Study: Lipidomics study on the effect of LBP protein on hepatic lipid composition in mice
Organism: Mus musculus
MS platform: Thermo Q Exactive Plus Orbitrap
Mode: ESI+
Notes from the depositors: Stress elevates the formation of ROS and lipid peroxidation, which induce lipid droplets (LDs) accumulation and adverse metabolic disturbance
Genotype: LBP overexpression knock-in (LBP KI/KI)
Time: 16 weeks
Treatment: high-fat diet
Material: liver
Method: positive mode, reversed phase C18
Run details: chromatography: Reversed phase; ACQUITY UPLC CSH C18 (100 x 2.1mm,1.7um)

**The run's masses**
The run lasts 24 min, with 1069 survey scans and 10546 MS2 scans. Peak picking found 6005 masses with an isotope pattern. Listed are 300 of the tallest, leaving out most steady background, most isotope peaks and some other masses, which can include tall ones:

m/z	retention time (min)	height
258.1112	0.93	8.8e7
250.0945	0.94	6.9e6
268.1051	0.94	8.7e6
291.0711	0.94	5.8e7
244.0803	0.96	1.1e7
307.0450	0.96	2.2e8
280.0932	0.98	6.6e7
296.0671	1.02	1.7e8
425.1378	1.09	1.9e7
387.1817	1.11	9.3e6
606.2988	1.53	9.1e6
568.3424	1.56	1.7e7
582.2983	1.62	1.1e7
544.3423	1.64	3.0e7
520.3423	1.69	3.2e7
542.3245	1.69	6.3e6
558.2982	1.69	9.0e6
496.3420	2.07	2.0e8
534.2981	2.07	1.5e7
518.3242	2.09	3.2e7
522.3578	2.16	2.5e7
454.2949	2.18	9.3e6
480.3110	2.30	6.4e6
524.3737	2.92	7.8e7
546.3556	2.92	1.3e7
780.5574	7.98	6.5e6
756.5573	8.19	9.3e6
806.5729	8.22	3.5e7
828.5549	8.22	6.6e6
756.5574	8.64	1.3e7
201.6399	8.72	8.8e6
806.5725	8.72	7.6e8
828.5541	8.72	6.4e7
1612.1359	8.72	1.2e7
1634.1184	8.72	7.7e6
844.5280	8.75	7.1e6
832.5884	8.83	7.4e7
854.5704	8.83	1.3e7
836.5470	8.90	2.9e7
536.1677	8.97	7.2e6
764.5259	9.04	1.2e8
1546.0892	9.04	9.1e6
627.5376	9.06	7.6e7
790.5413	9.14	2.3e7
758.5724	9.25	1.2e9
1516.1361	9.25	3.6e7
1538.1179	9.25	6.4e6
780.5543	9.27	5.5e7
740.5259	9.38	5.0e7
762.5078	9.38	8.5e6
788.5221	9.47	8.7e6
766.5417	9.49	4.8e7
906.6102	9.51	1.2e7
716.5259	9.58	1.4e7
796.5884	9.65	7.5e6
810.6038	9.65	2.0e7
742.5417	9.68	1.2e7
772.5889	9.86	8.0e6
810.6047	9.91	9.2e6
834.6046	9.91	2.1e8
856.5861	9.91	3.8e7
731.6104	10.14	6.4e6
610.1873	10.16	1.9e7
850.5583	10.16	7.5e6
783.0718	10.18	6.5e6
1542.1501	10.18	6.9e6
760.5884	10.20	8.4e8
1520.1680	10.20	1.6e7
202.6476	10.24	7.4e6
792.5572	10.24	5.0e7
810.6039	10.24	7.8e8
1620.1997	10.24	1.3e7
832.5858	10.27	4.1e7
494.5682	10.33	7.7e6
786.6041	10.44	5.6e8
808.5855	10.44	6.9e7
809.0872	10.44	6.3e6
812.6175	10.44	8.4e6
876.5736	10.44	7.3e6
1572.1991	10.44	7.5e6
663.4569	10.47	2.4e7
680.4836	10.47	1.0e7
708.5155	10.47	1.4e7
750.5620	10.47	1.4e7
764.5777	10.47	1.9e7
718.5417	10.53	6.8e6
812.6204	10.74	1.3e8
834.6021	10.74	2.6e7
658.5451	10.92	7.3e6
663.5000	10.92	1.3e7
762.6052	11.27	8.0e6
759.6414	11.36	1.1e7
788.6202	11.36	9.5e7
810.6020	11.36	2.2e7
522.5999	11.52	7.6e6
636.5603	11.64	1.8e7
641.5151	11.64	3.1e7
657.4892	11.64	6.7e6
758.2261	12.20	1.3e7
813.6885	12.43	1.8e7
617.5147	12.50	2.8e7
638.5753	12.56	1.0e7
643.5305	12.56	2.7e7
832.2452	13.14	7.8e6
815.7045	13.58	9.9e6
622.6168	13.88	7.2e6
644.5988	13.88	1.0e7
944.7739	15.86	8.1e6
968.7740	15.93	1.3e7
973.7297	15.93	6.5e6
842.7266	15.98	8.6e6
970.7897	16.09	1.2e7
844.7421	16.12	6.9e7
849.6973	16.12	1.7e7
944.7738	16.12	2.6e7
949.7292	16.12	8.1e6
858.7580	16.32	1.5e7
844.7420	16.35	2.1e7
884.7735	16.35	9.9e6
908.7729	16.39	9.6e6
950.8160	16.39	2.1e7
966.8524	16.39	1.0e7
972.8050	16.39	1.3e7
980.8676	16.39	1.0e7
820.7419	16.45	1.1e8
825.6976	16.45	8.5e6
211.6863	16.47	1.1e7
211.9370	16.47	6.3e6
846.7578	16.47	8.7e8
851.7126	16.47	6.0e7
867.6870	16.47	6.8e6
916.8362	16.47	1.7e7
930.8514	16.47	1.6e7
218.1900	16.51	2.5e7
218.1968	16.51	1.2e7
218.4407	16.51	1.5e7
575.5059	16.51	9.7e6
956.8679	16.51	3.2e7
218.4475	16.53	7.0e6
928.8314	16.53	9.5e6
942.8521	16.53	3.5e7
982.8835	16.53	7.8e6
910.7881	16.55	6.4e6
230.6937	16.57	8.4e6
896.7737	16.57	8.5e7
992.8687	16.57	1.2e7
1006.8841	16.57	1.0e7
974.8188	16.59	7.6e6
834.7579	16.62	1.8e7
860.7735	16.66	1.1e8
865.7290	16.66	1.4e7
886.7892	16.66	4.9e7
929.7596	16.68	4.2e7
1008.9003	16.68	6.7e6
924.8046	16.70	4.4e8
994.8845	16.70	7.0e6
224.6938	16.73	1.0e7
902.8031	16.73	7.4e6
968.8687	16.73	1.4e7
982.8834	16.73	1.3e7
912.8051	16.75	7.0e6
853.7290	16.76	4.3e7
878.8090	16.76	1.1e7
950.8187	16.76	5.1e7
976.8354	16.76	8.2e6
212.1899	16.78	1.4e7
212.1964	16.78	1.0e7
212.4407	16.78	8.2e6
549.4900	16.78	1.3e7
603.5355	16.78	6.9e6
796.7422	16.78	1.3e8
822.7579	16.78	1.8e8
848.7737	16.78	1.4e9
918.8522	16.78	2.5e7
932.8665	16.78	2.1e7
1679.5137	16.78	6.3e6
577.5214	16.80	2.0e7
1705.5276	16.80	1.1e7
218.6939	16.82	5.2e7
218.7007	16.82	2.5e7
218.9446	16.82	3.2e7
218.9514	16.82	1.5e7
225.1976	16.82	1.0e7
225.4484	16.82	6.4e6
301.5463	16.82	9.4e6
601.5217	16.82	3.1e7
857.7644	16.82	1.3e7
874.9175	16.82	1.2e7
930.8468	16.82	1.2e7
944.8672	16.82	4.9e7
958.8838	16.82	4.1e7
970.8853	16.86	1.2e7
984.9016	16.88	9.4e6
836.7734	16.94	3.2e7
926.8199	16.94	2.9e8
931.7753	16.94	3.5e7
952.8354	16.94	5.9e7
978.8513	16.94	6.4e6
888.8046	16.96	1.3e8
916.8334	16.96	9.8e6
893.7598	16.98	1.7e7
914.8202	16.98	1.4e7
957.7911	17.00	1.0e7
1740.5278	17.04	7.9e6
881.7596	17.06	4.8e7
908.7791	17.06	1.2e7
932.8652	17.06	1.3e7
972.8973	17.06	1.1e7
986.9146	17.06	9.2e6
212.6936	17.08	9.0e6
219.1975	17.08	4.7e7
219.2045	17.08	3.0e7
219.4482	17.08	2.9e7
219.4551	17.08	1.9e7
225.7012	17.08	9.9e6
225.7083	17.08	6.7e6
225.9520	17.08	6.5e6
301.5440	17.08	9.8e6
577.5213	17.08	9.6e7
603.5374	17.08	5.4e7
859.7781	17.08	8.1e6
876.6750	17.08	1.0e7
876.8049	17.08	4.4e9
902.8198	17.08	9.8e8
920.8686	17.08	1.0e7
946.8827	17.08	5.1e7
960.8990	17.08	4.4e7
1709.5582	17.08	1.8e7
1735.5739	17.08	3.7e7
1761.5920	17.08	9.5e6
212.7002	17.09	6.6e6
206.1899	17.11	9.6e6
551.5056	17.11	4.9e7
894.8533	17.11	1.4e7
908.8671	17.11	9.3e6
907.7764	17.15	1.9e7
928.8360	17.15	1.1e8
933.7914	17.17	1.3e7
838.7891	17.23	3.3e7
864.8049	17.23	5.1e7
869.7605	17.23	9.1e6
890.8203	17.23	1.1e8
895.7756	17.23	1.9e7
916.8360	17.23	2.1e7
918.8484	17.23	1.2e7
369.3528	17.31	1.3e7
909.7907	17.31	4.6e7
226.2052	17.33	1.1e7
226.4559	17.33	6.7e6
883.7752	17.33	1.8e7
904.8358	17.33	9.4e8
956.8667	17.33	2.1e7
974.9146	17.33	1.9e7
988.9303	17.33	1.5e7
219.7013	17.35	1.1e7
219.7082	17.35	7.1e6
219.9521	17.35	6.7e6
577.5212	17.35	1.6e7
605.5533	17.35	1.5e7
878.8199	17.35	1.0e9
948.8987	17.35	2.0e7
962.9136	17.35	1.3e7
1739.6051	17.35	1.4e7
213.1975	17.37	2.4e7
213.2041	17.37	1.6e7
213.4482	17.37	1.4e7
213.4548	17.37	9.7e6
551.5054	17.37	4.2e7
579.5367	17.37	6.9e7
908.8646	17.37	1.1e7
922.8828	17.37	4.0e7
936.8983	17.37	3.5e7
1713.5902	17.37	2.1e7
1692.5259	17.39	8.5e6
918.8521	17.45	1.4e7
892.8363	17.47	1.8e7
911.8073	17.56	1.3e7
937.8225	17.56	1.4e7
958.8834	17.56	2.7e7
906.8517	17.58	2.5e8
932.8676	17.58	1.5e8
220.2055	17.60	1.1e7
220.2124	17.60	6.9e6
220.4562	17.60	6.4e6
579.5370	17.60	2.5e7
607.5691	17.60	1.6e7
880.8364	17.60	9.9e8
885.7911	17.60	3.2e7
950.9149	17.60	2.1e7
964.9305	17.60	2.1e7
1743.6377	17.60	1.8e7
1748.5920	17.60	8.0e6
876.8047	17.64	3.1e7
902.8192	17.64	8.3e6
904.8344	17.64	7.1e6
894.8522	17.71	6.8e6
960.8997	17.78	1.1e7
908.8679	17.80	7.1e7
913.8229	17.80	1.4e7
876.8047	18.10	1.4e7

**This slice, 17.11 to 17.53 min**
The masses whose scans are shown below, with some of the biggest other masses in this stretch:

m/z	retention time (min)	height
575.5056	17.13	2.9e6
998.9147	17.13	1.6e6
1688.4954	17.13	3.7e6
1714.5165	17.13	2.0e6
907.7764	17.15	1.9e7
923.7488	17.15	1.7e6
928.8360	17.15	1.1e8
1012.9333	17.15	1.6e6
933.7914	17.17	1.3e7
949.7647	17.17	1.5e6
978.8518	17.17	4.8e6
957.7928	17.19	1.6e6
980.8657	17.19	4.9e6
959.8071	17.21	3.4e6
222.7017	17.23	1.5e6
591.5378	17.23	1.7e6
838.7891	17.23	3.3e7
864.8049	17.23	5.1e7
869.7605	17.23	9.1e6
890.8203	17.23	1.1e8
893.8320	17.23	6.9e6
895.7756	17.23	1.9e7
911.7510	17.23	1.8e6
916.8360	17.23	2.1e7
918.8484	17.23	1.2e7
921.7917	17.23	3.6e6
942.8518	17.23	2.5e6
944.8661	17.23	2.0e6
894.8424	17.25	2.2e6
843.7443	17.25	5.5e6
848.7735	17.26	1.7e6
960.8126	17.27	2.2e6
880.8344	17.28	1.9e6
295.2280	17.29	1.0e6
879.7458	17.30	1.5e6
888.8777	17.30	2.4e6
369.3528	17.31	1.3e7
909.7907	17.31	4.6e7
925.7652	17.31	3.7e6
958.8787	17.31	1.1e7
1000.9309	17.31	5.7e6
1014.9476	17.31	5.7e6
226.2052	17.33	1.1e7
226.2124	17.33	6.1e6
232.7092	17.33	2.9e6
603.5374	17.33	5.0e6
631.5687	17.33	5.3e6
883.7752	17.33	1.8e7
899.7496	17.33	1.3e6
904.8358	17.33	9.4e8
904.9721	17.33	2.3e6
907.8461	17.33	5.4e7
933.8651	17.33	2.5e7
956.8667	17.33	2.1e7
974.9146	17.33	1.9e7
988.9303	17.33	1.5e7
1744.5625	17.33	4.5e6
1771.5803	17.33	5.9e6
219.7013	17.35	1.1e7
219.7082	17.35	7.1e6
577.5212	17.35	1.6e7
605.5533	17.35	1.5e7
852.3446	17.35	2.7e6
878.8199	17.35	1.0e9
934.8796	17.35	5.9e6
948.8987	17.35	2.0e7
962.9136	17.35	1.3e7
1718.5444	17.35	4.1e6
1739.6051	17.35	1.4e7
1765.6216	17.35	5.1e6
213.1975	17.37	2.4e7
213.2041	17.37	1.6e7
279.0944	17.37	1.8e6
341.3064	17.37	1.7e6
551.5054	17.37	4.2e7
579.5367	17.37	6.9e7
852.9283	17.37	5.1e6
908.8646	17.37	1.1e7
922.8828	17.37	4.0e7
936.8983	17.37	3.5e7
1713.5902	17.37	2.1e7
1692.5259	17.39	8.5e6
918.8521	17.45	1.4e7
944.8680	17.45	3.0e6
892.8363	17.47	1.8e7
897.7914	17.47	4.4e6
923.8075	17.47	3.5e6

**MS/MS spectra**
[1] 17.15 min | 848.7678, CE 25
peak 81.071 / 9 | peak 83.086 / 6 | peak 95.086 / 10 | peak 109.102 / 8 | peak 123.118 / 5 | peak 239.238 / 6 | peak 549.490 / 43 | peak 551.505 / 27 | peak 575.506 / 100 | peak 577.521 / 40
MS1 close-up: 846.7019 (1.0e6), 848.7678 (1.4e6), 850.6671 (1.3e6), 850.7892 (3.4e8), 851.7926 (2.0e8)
Ion formula probably C53H100NO6+. What was isolated is the M+2 isotope of that ion.

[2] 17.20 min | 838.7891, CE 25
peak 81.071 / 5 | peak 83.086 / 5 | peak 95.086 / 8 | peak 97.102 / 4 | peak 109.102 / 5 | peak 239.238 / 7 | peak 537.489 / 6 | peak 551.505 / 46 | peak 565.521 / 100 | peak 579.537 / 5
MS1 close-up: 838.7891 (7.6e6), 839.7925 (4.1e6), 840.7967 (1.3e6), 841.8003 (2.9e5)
Level 3: TG 49:0 | C52H100O6 | [M+NH4]+. Only the total of carbons and double bonds is known.
Annotated peaks:
  579.537 C37H71O4+
  109.102 C8H13+
  95.086 C7H11+
  83.086 C6H11+
  81.071 C6H9+

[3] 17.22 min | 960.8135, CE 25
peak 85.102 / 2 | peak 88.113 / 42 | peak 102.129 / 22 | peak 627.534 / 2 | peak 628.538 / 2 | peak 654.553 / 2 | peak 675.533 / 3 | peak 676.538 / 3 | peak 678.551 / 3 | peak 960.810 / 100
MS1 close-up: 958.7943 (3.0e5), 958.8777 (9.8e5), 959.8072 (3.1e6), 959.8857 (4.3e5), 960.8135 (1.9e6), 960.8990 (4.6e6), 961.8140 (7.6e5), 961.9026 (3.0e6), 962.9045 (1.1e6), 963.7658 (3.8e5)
Fragments with one fitting formula: 102.129 C6H16N+, 88.113 C5H14N+. No formula scored well. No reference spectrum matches. The spectrum may be mixed.

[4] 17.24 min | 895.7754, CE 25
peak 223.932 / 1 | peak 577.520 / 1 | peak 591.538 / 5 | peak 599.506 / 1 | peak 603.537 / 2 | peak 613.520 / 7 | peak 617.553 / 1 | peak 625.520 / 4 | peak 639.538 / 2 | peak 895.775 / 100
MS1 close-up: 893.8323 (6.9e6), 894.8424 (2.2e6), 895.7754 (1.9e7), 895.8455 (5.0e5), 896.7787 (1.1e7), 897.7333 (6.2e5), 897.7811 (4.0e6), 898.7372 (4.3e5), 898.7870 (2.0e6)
C56H104NaO6+; most likely C56H104O6 as [M+Na]+. No structure assigned.
Annotated peaks:
  895.775 C56H104NaO6+ precursor
  639.538 C40H72NaO4+
  625.520 C39H70NaO4+
  613.520 C38H70NaO4+
  603.537 C37H72NaO4+
  599.506 C37H68NaO4+
  577.520 C35H70NaO4+

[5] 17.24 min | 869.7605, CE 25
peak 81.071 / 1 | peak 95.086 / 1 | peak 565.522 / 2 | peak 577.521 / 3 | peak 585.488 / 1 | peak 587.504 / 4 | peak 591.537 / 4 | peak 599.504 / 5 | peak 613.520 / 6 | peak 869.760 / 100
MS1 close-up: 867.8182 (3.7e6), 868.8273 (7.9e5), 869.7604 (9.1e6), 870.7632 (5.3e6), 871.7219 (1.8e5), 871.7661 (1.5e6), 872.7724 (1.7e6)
C54H102NaO6+; most likely C54H102O6 as [M+Na]+. No structure assigned.
Annotated peaks:
  869.760 C54H102NaO6+ precursor
  613.520 C38H70NaO4+
  599.504 C37H68NaO4+
  591.537 C36H72NaO4+
  587.504 C36H68NaO4+
  585.488 C36H66NaO4+
  95.086 C7H11+
  81.071 C6H9+

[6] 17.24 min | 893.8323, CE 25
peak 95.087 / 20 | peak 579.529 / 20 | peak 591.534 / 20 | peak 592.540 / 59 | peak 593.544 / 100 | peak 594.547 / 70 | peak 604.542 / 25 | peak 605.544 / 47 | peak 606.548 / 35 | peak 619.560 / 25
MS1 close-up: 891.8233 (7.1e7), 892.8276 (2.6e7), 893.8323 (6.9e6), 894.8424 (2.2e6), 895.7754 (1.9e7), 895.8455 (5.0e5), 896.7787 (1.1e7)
Fragments with one fitting formula: 95.087 C7H11+. No formula scored well. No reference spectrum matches.

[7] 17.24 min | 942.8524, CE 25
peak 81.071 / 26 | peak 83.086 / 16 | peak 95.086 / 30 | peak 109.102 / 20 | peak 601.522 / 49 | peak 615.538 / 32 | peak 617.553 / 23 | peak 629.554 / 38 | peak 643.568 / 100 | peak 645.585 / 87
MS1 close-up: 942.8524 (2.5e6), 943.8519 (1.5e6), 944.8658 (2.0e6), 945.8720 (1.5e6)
The ion is C60H112NO6+.
Annotated peaks:
  645.585 C42H77O4+
  629.554 C41H73O4+
  617.553 C40H73O4+
  615.538 C40H71O4+
  601.522 C39H69O4+
  109.102 C8H13+
  95.086 C7H11+
  83.086 C6H11+
  81.071 C6H9+

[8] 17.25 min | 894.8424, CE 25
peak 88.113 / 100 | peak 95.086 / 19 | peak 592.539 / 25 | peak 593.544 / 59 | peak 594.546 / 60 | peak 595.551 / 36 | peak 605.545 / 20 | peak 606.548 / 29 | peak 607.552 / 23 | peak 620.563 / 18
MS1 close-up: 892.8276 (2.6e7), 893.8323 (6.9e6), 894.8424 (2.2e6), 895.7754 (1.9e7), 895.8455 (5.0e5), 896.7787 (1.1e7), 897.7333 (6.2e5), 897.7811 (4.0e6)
The ion is C56H110NO6+. What was isolated is the M+2 isotope of that ion.

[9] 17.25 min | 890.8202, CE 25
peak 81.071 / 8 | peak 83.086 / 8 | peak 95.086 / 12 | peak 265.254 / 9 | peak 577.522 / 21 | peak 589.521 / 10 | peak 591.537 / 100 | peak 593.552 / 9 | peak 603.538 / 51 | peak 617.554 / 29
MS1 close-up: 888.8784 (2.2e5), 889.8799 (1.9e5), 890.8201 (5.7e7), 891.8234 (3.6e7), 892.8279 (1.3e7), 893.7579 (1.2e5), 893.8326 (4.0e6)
Elutes with scan 4, and the two masses fit one molecule, C56H104O6, as [M+Na]+ there and [M+NH4]+ here. triacylglycerol; TG 53:2; C56H104O6; [M+NH4]+.
Annotated peaks:
  617.554 C40H73O4+
  603.538 C39H71O4+
  591.537 C38H71O4+
  577.522 C37H69O4+
  265.254 C18H33O+
  95.086 C7H11+
  83.086 C6H11+
  81.071 C6H9+

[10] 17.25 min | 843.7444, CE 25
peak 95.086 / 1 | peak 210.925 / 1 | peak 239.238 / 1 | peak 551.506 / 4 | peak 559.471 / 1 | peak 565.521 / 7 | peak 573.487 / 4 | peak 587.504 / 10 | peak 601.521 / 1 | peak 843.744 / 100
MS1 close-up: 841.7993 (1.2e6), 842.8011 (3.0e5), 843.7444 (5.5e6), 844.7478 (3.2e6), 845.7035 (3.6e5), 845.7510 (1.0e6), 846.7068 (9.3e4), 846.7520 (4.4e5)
Appears at about the same time as scan 2, and together they fit one molecule, C52H100O6, as [M+NH4]+ there and [M+Na]+ here. That would make the ion C52H100NaO6+.
Annotated peaks:
  843.744 C52H100NaO6+ precursor
  601.521 C37H70NaO4+
  587.504 C36H68NaO4+
  565.521 C34H70NaO4+
  239.238 C16H31O+
  95.086 C7H11+

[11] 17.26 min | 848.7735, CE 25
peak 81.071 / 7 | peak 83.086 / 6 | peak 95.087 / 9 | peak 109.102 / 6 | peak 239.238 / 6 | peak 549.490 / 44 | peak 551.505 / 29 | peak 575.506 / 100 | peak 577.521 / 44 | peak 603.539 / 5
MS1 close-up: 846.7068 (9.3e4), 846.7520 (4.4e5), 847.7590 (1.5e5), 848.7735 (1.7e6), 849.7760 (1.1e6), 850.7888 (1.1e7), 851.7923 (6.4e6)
triacylglycerol; TG 50:2; C53H98O6; [M+NH4]+.
Annotated peaks:
  603.539 C39H71O4+
  109.102 C8H13+
  95.087 C7H11+
  83.086 C6H11+
  81.071 C6H9+

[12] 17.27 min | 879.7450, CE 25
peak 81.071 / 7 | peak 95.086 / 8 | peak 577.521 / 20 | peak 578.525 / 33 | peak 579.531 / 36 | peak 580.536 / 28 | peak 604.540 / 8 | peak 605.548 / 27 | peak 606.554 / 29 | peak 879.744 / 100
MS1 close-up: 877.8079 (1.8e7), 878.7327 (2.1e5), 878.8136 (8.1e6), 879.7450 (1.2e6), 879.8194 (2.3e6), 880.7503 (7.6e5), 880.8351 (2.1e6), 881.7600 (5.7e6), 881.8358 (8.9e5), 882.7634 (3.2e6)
Ion formula probably C55H100NaO6+. The call may need more than this one scan. The spectrum may be mixed.

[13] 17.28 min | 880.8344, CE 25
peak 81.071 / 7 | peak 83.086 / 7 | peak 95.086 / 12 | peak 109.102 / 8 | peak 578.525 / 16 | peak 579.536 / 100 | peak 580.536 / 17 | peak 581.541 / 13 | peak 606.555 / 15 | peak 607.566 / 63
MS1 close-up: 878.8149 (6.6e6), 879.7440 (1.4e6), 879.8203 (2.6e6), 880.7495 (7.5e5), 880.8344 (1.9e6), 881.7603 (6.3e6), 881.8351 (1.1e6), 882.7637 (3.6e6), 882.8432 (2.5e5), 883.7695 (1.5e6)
Fragments with one fitting formula: 109.102 C8H13+, 95.086 C7H11+, 83.086 C6H11+, 81.071 C6H9+. No formula scored well. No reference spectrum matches.

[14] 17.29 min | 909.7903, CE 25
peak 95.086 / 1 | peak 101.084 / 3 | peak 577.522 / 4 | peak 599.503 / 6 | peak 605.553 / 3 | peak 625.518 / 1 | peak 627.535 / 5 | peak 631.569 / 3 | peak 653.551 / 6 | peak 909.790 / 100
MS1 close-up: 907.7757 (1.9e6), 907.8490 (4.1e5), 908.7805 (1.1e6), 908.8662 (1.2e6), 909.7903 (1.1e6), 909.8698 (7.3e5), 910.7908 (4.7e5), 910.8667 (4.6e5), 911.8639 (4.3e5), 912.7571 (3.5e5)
Fragments with one fitting formula: 95.086 C7H11+. No formula scored well. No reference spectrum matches.

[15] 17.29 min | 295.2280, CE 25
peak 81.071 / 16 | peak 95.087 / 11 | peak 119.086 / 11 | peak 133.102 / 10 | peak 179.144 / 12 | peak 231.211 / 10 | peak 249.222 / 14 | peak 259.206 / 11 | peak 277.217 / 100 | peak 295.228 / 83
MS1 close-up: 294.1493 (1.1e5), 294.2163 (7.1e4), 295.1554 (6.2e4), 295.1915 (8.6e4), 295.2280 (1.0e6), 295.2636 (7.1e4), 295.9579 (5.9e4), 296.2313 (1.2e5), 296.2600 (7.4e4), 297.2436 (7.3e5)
C18H31O3+; most likely C18H30O3 as [M+H]+. No structure assigned.

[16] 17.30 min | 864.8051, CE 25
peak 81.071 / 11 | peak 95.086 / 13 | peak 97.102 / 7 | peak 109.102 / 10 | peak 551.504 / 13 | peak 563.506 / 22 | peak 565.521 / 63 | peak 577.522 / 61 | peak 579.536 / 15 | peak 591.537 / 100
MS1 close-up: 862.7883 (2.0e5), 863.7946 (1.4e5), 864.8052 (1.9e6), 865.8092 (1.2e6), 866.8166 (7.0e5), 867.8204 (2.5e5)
Elutes with scan 5, and together they fit one molecule, C54H102O6, as [M+Na]+ there and [M+NH4]+ here. Level 3: TG 51:1 | C54H102O6 | [M+NH4]+.
Annotated peaks:
  591.537 C38H71O4+
  577.522 C37H69O4+
  563.506 C36H67O4+
  109.102 C8H13+
  97.102 C7H13+
  95.086 C7H11+
  81.071 C6H9+

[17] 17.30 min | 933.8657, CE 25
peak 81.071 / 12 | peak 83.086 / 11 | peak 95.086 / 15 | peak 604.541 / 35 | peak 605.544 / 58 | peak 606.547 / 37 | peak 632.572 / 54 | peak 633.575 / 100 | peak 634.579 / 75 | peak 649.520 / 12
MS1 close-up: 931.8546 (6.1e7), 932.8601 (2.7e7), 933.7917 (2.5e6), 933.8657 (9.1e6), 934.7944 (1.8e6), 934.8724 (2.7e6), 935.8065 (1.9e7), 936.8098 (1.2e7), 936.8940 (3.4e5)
Ion formula probably C58H113N2O6+. Another ion of the same compound would help confirm this.

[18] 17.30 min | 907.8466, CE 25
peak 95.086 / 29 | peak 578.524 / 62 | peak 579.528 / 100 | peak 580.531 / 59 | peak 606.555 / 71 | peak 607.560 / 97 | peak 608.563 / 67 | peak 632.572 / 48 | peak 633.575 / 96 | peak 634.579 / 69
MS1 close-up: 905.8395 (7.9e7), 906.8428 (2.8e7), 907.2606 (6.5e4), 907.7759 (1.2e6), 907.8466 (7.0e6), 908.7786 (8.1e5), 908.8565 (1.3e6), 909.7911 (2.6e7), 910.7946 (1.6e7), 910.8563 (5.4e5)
The ion is C56H111N2O6+. Another ion of the same compound would help confirm this.
Annotated peaks:
  633.575 C40H75NO4+•
  95.086 C7H11+

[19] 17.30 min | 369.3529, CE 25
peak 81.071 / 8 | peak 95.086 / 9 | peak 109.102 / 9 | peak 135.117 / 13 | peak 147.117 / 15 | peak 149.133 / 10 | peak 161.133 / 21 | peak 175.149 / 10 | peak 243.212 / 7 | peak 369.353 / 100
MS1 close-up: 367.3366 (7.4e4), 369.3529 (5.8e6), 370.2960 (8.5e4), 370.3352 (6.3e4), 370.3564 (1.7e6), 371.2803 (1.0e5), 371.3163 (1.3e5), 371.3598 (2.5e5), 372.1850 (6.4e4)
Tentatively Cholesterol, CC(C)CCCC(C)C1CCC2C3CC=C4CC(O)CCC4(C)C3CCC12C or a related isomer (C27H46O, [M+H-H2O]+). Class: Steroids and steroid derivatives.
Annotated peaks:
  369.353 C27H45+ precursor
  243.212 C18H27+
  175.149 C13H19+
  161.133 C12H17+
  149.133 C11H17+
  147.117 C11H15+
  135.117 C10H15+
  109.102 C8H13+
  95.086 C7H11+
  81.071 C6H9+
Ranked candidates for C27H46O [M+H-H2O]+:
  Cholesterol, CC(C)CCCC(C)C1CCC2C3CC=C4CC(O)CCC4(C)C3CCC12C (0.43)
  other (0.57)

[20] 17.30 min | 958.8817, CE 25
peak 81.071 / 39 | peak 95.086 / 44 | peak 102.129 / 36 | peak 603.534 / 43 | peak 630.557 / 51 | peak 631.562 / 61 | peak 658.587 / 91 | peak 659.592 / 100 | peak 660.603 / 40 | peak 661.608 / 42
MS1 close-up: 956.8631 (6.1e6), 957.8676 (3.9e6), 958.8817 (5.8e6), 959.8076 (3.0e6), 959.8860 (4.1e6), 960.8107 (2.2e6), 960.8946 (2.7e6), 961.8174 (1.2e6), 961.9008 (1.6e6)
The ion is C61H116NO6+.
Annotated peaks:
  661.608 C42H79NO4+•
  659.592 C42H77NO4+•
  95.086 C7H11+
  81.071 C6H9+

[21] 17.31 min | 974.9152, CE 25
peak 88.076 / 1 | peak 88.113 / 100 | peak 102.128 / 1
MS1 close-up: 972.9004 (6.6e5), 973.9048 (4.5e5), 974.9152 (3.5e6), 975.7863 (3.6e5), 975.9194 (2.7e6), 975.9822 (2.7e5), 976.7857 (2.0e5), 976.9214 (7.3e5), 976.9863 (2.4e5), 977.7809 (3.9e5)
Ion formula probably C62H120NO6+.

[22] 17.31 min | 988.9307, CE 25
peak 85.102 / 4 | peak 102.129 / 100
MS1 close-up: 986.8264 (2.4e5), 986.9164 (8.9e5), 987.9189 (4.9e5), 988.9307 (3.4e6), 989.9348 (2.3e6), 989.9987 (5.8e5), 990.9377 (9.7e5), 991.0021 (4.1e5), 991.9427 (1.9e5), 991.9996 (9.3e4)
Ion formula probably C63H122NO6+. Class: Glycerolipids.

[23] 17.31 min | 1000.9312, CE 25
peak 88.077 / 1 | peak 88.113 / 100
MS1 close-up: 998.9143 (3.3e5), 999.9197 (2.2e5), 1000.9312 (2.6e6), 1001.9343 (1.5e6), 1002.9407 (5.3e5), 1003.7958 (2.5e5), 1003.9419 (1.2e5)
Ion formula probably C64H122NO6+. This scan alone may not settle the call.

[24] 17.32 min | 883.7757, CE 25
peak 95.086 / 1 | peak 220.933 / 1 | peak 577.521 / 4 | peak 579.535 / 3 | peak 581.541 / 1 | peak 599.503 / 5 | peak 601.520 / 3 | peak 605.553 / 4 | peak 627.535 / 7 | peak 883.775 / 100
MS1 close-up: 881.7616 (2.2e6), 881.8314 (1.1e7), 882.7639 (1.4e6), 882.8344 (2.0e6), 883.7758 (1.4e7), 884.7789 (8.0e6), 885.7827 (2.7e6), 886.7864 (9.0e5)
The ion is C55H104NaO6+.
Annotated peaks:
  883.775 C55H104NaO6+ precursor
  601.520 C37H70NaO4+
  579.535 C35H72NaO4+
  577.521 C35H70NaO4+
  95.086 C7H11+

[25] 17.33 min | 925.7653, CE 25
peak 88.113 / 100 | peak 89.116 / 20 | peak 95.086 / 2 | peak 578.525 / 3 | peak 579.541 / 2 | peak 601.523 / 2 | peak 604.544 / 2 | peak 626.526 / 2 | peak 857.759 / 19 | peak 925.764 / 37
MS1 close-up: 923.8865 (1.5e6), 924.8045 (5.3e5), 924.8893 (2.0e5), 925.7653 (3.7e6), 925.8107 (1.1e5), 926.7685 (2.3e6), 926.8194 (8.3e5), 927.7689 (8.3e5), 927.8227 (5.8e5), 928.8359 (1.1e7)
The ion is C57H106KO6+. Another ion of the same compound would help confirm this. Much of the strong signal is not assigned to this ion.

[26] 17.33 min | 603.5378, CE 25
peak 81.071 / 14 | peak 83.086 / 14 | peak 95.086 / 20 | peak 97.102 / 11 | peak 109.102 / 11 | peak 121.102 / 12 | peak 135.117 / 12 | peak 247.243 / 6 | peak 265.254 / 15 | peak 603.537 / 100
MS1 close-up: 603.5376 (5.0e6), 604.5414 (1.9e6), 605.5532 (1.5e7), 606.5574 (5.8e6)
C39H71O4+; most likely C39H72O5 as [M+H-H2O]+. No structure assigned.
Annotated peaks:
  603.537 C39H71O4+ precursor
  135.117 C10H15+
  121.102 C9H13+
  109.102 C8H13+
  97.102 C7H13+
  95.086 C7H11+
  83.086 C6H11+
  81.071 C6H9+

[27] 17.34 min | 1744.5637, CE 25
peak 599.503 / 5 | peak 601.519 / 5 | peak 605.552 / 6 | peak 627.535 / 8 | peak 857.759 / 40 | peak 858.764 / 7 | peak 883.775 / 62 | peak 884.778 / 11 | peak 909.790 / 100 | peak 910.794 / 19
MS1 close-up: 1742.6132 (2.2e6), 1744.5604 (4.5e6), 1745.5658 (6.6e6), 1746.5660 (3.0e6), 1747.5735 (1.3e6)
Appears at about the same time as scan 24, and the two masses fit one molecule, C55H104O6, as [M+Na]+ there and [2M+Na]+ here. That would make the ion C110H208NaO12+.

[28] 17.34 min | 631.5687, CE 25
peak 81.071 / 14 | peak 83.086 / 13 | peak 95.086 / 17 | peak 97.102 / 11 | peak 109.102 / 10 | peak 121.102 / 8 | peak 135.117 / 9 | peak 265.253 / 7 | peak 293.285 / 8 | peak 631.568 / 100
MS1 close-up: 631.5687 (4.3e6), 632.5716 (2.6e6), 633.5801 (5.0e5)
The ion is C41H75O4+.
Annotated peaks:
  631.568 C41H75O4+ precursor
  135.117 C10H15+
  121.102 C9H13+
  109.102 C8H13+
  97.102 C7H13+
  95.086 C7H11+
  83.086 C6H11+
  81.071 C6H9+

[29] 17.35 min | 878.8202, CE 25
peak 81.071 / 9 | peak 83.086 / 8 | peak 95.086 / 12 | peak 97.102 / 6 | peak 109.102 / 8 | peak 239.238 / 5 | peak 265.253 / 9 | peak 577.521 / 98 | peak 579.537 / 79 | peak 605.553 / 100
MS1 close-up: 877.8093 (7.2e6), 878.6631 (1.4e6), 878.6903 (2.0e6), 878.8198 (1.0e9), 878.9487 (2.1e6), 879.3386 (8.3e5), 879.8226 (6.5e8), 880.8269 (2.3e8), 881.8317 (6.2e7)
Comes out with scan 24, and the two masses fit one molecule, C55H104O6, as [M+Na]+ there and [M+NH4]+ here. triacylglycerol; TG 52:1; C55H104O6; [M+NH4]+.
Annotated peaks:
  109.102 C8H13+
  97.102 C7H13+
  95.086 C7H11+
  83.086 C6H11+
  81.071 C6H9+

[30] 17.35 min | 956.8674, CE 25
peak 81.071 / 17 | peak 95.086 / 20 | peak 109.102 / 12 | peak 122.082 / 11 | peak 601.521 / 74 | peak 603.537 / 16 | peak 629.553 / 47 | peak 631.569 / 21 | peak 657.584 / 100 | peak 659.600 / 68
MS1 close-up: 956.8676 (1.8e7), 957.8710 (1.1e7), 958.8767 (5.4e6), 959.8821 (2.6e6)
triacylglycerol; TG 58:4; C61H110O6; [M+NH4]+. Sum composition; the individual chains are not resolved.
Annotated peaks:
  631.569 C41H75O4+
  603.537 C39H71O4+
  122.082 C4H12NO3+
  109.102 C8H13+
  95.086 C7H11+
  81.071 C6H9+

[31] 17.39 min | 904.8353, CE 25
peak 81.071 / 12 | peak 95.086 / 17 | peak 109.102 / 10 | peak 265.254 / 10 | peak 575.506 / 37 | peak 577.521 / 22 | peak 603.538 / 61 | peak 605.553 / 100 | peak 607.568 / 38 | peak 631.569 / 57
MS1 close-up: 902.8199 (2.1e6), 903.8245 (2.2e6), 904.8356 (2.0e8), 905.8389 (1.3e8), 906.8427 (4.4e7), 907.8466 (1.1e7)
Elutes with scan 25, and the two masses fit one molecule, C57H106O6, as [M+K]+ there and [M+NH4]+ here. triacylglycerol; TG 54:2; C57H106O6; [M+NH4]+. Sum composition; the individual chains are not resolved.
Annotated peaks:
  631.569 C41H75O4+
  605.553 C39H73O4+
  603.538 C39H71O4+
  109.102 C8H13+
  95.086 C7H11+
  81.071 C6H9+

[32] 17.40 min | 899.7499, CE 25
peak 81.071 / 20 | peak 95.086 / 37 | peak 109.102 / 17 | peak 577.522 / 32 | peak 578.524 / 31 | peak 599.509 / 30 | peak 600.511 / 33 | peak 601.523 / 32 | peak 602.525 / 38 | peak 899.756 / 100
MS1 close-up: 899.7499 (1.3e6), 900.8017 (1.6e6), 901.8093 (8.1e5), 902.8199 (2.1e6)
Appears at about the same time as scan 29, and together they fit one molecule, C55H104O6, as [M+NH4]+ there and [M+K]+ here. So this ion is probably C55H104KO6+.
Annotated peaks:
  899.756 C55H104KO6+ precursor
  601.523 C39H69O4+
  578.524 C39H71K+•
  577.522 C37H69O4+
  109.102 C8H13+
  95.086 C7H11+
  81.071 C6H9+

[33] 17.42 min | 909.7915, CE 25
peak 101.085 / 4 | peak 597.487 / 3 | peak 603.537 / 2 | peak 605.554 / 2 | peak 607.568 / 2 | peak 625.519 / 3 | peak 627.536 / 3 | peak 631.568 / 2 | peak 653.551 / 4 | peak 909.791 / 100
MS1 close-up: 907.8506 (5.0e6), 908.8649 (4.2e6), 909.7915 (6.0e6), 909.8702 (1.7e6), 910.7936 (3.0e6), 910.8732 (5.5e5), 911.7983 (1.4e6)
Comes out with scan 31, and the two masses fit one molecule, C57H106O6, as [M+NH4]+ there and [M+Na]+ here. So this ion is probably C57H106NaO6+.
Annotated peaks:
  909.791 C57H106NaO6+ precursor
  653.551 C41H74NaO4+
  631.568 C39H76NaO4+
  627.536 C39H72NaO4+
  607.568 C37H76NaO4+
  603.537 C37H72NaO4+

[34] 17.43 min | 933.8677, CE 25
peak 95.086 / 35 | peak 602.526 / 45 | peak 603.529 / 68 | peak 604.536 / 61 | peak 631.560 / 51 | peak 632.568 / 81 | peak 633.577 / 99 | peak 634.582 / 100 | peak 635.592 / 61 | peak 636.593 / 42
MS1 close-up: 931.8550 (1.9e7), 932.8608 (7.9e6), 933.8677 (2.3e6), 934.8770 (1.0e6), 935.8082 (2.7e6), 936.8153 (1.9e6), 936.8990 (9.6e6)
Ion formula probably C58H113N2O6+. Another ion of the same compound would help confirm this.
Annotated peaks:
  634.582 C40H76NO4+
  633.577 C40H75NO4+•
  632.568 C40H74NO4+
  631.560 C40H73NO4+•
  604.536 C38H70NO4+
  603.529 C38H69NO4+•
  95.086 C7H11+

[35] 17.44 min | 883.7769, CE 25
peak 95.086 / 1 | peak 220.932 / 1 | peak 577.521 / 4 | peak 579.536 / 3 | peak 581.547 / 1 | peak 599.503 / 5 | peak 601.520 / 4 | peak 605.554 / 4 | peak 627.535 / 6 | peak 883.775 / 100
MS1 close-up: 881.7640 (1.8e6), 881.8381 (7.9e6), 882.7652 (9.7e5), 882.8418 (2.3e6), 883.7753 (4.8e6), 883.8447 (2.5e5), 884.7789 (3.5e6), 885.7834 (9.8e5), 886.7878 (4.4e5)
Elutes with scan 29, and the two masses fit one molecule, C55H104O6, as [M+NH4]+ there and [M+Na]+ here. The ion is then C55H104NaO6+.
Annotated peaks:
  883.775 C55H104NaO6+ precursor
  601.520 C37H70NaO4+
  579.536 C35H72NaO4+
  577.521 C35H70NaO4+
  95.086 C7H11+

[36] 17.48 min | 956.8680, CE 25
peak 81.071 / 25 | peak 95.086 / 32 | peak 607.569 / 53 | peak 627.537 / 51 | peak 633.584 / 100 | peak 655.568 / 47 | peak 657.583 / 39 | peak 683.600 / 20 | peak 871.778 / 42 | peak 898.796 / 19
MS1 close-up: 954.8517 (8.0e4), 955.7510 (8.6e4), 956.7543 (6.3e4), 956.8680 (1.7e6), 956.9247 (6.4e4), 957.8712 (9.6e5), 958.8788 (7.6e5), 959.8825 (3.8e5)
Level 3: TG 58:4 | C61H110O6 | [M+NH4]+.
Annotated peaks:
  898.796 C57H104NO6+ loss of C4H10
  633.584 C41H77O4+
  607.569 C39H75O4+
  95.086 C7H11+
  81.071 C6H9+

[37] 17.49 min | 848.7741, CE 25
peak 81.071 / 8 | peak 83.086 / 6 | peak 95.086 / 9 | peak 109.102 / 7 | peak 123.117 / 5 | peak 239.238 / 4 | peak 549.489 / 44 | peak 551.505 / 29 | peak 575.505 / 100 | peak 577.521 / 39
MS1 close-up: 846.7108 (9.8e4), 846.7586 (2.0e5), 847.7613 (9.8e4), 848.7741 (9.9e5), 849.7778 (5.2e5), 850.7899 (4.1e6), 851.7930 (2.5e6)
Level 3: TG 50:2 | C53H98O6 | [M+NH4]+.
Annotated peaks:
  239.238 C16H31O+
  123.117 C9H15+
  109.102 C8H13+
  95.086 C7H11+
  83.086 C6H11+
  81.071 C6H9+

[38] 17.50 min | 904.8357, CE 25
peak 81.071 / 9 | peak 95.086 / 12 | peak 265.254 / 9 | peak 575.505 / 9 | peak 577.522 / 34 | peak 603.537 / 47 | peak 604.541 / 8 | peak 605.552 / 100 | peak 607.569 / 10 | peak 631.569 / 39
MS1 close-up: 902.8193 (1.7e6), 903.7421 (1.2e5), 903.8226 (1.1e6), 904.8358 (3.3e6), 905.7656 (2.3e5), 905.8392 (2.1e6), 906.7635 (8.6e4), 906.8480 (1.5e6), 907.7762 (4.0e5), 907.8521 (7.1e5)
Comes out with scan 25, and the two masses fit one molecule, C57H106O6, as [M+K]+ there and [M+NH4]+ here. Lipid: TG 54:2 (C57H106O6, [M+NH4]+).
Annotated peaks:
  631.569 C41H75O4+
  603.537 C39H71O4+
  577.522 C37H69O4+
  265.254 C18H33O+
  95.086 C7H11+
  81.071 C6H9+

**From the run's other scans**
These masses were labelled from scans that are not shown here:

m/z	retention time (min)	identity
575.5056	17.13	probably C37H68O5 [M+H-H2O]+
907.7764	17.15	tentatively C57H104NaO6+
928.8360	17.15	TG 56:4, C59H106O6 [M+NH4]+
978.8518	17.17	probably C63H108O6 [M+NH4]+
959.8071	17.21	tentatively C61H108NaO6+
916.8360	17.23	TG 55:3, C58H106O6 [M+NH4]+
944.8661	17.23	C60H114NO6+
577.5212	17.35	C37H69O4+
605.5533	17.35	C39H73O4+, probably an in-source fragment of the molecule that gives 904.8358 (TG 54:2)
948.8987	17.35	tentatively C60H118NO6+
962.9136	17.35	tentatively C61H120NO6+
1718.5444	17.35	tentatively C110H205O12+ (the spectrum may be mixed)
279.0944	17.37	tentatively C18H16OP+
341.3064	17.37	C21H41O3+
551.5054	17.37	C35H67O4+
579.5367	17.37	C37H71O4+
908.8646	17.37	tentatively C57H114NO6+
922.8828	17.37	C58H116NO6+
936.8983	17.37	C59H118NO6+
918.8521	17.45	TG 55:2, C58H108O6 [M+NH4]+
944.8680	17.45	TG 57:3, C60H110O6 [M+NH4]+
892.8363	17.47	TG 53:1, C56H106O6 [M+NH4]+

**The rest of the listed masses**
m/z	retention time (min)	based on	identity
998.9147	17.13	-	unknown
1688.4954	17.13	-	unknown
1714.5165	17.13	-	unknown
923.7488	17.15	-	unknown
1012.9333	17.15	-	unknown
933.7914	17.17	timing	probably [M+Na]+ of the molecule that gives 928.8360 (TG 56:4)
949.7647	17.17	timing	probably [M+K]+ of the molecule that gives 928.8360 (TG 56:4)
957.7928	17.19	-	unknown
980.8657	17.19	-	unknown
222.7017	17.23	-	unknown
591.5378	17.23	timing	probably an in-source fragment of the molecule that gives 890.8203 (TG 53:2)
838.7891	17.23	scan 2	TG 49:0, C52H100O6 [M+NH4]+
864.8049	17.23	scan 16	TG 51:1, C54H102O6 [M+NH4]+
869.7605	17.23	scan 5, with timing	probably [M+Na]+ of the molecule that gives 864.8049 (TG 51:1)
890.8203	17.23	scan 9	TG 53:2, C56H104O6 [M+NH4]+
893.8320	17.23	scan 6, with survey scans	probably an isotope peak of 890.8203
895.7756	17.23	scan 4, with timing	probably [M+Na]+ of the molecule that gives 890.8203 (TG 53:2)
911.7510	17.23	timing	probably [M+K]+ of the molecule that gives 890.8203 (TG 53:2)
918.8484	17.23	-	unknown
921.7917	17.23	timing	probably [M+Na]+ of the molecule that gives 916.8360 (TG 55:3)
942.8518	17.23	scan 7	C60H112NO6+
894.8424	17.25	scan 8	perhaps an isotope peak of C56H110NO6+
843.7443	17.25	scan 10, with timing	probably [M+Na]+ of the molecule that gives 838.7891 (TG 49:0)
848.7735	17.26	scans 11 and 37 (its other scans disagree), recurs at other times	TG 50:2, C53H98O6 [M+NH4]+ (perhaps background, or a peak's tail)
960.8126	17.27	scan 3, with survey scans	probably an isotope peak of 959.8071
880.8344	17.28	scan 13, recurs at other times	unknown (perhaps background, or a peak's tail)
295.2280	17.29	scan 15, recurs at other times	probably C18H30O3 [M+H]+ (perhaps background, or a peak's tail)
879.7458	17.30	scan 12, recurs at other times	tentatively C55H100NaO6+ (the spectrum may be mixed) (perhaps background, or a peak's tail)
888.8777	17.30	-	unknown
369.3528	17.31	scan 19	tentatively Cholesterol or an isomer, C27H46O [M+H-H2O]+
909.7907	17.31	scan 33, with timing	probably [M+Na]+ of the molecule that gives 904.8358 (TG 54:2)
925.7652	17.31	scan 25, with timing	probably [M+K]+ of the molecule that gives 904.8358 (TG 54:2)
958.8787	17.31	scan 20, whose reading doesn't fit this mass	unknown
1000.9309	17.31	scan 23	tentatively C64H122NO6+
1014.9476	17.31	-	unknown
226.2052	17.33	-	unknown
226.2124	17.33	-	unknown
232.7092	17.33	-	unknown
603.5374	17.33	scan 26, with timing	C39H71O4+, probably an in-source fragment of the molecule that gives 904.8358 (TG 54:2)
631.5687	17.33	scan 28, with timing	C41H75O4+, probably an in-source fragment of the molecule that gives 904.8358 (TG 54:2)
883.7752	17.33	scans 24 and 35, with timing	probably [M+Na]+ of the molecule that gives 878.8199 (TG 52:1)
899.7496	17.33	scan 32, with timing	probably [M+K]+ of the molecule that gives 878.8199 (TG 52:1)
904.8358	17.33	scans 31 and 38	TG 54:2, C57H106O6 [M+NH4]+
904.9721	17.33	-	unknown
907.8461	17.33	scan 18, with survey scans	probably an isotope peak of 904.8358, and not the ion that its scan alone suggests
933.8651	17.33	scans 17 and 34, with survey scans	probably an isotope peak of 930.8512, and not the ion that its scan alone suggests
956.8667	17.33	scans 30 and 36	TG 58:4, C61H110O6 [M+NH4]+
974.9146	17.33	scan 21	tentatively C62H120NO6+
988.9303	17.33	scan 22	tentatively C63H122NO6+
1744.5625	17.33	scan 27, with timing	probably [2M+Na]+ of the molecule that gives 878.8199 (TG 52:1)
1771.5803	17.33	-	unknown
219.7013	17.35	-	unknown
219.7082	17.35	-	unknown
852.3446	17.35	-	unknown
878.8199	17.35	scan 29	TG 52:1, C55H104O6 [M+NH4]+
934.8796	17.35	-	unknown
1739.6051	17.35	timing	probably [2M+NH4]+ of the molecule that gives 878.8199 (TG 52:1)
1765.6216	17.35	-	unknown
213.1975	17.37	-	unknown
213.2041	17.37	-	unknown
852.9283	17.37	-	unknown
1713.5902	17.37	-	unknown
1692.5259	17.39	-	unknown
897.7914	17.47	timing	probably [M+Na]+ of the molecule that gives 892.8363 (TG 53:1)
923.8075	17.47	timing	probably [M+Na]+ of the molecule that gives 918.8521 (TG 55:2)

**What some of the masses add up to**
- At 17.15 min, 3 masses probably come from one molecule, TG 56:4 (C59H106O6): 928.8360 [M+NH4]+, 933.7914 [M+Na]+ and 949.7647 [M+K]+.
- At 17.23 min, 4 masses probably come from one molecule, TG 53:2 (C56H104O6): 890.8203 [M+NH4]+, 895.7756 [M+Na]+, 911.7510 [M+K]+ and 591.5378 fragment.
- At 17.23 min, 2 masses probably come from one molecule, TG 51:1 (C54H102O6): 864.8049 [M+NH4]+ and 869.7605 [M+Na]+.
- At 17.23 min, 2 masses probably come from one molecule, TG 49:0 (C52H100O6): 838.7891 [M+NH4]+ and 843.7443 [M+Na]+.
- At 17.23 min, 2 masses probably come from one molecule, TG 55:3 (C58H106O6): 916.8360 [M+NH4]+ and 921.7917 [M+Na]+.
- At 17.33 min, 6 masses probably come from one molecule, TG 54:2 (C57H106O6): 904.8358 [M+NH4]+, 909.7907 [M+Na]+, 925.7652 [M+K]+, 603.5374 fragment, 605.5533 fragment and 631.5687 fragment.
- At 17.35 min, 5 masses probably come from one molecule, TG 52:1 (C55H104O6): 878.8199 [M+NH4]+, 883.7752 [M+Na]+, 899.7496 [M+K]+, 1744.5625 [2M+Na]+ and 1739.6051 [2M+NH4]+.
- At 17.45 min, 2 masses probably come from one molecule, TG 55:2 (C58H108O6): 918.8521 [M+NH4]+ and 923.8075 [M+Na]+.
- At 17.47 min, 2 masses probably come from one molecule, TG 53:1 (C56H106O6): 892.8363 [M+NH4]+ and 897.7914 [M+Na]+.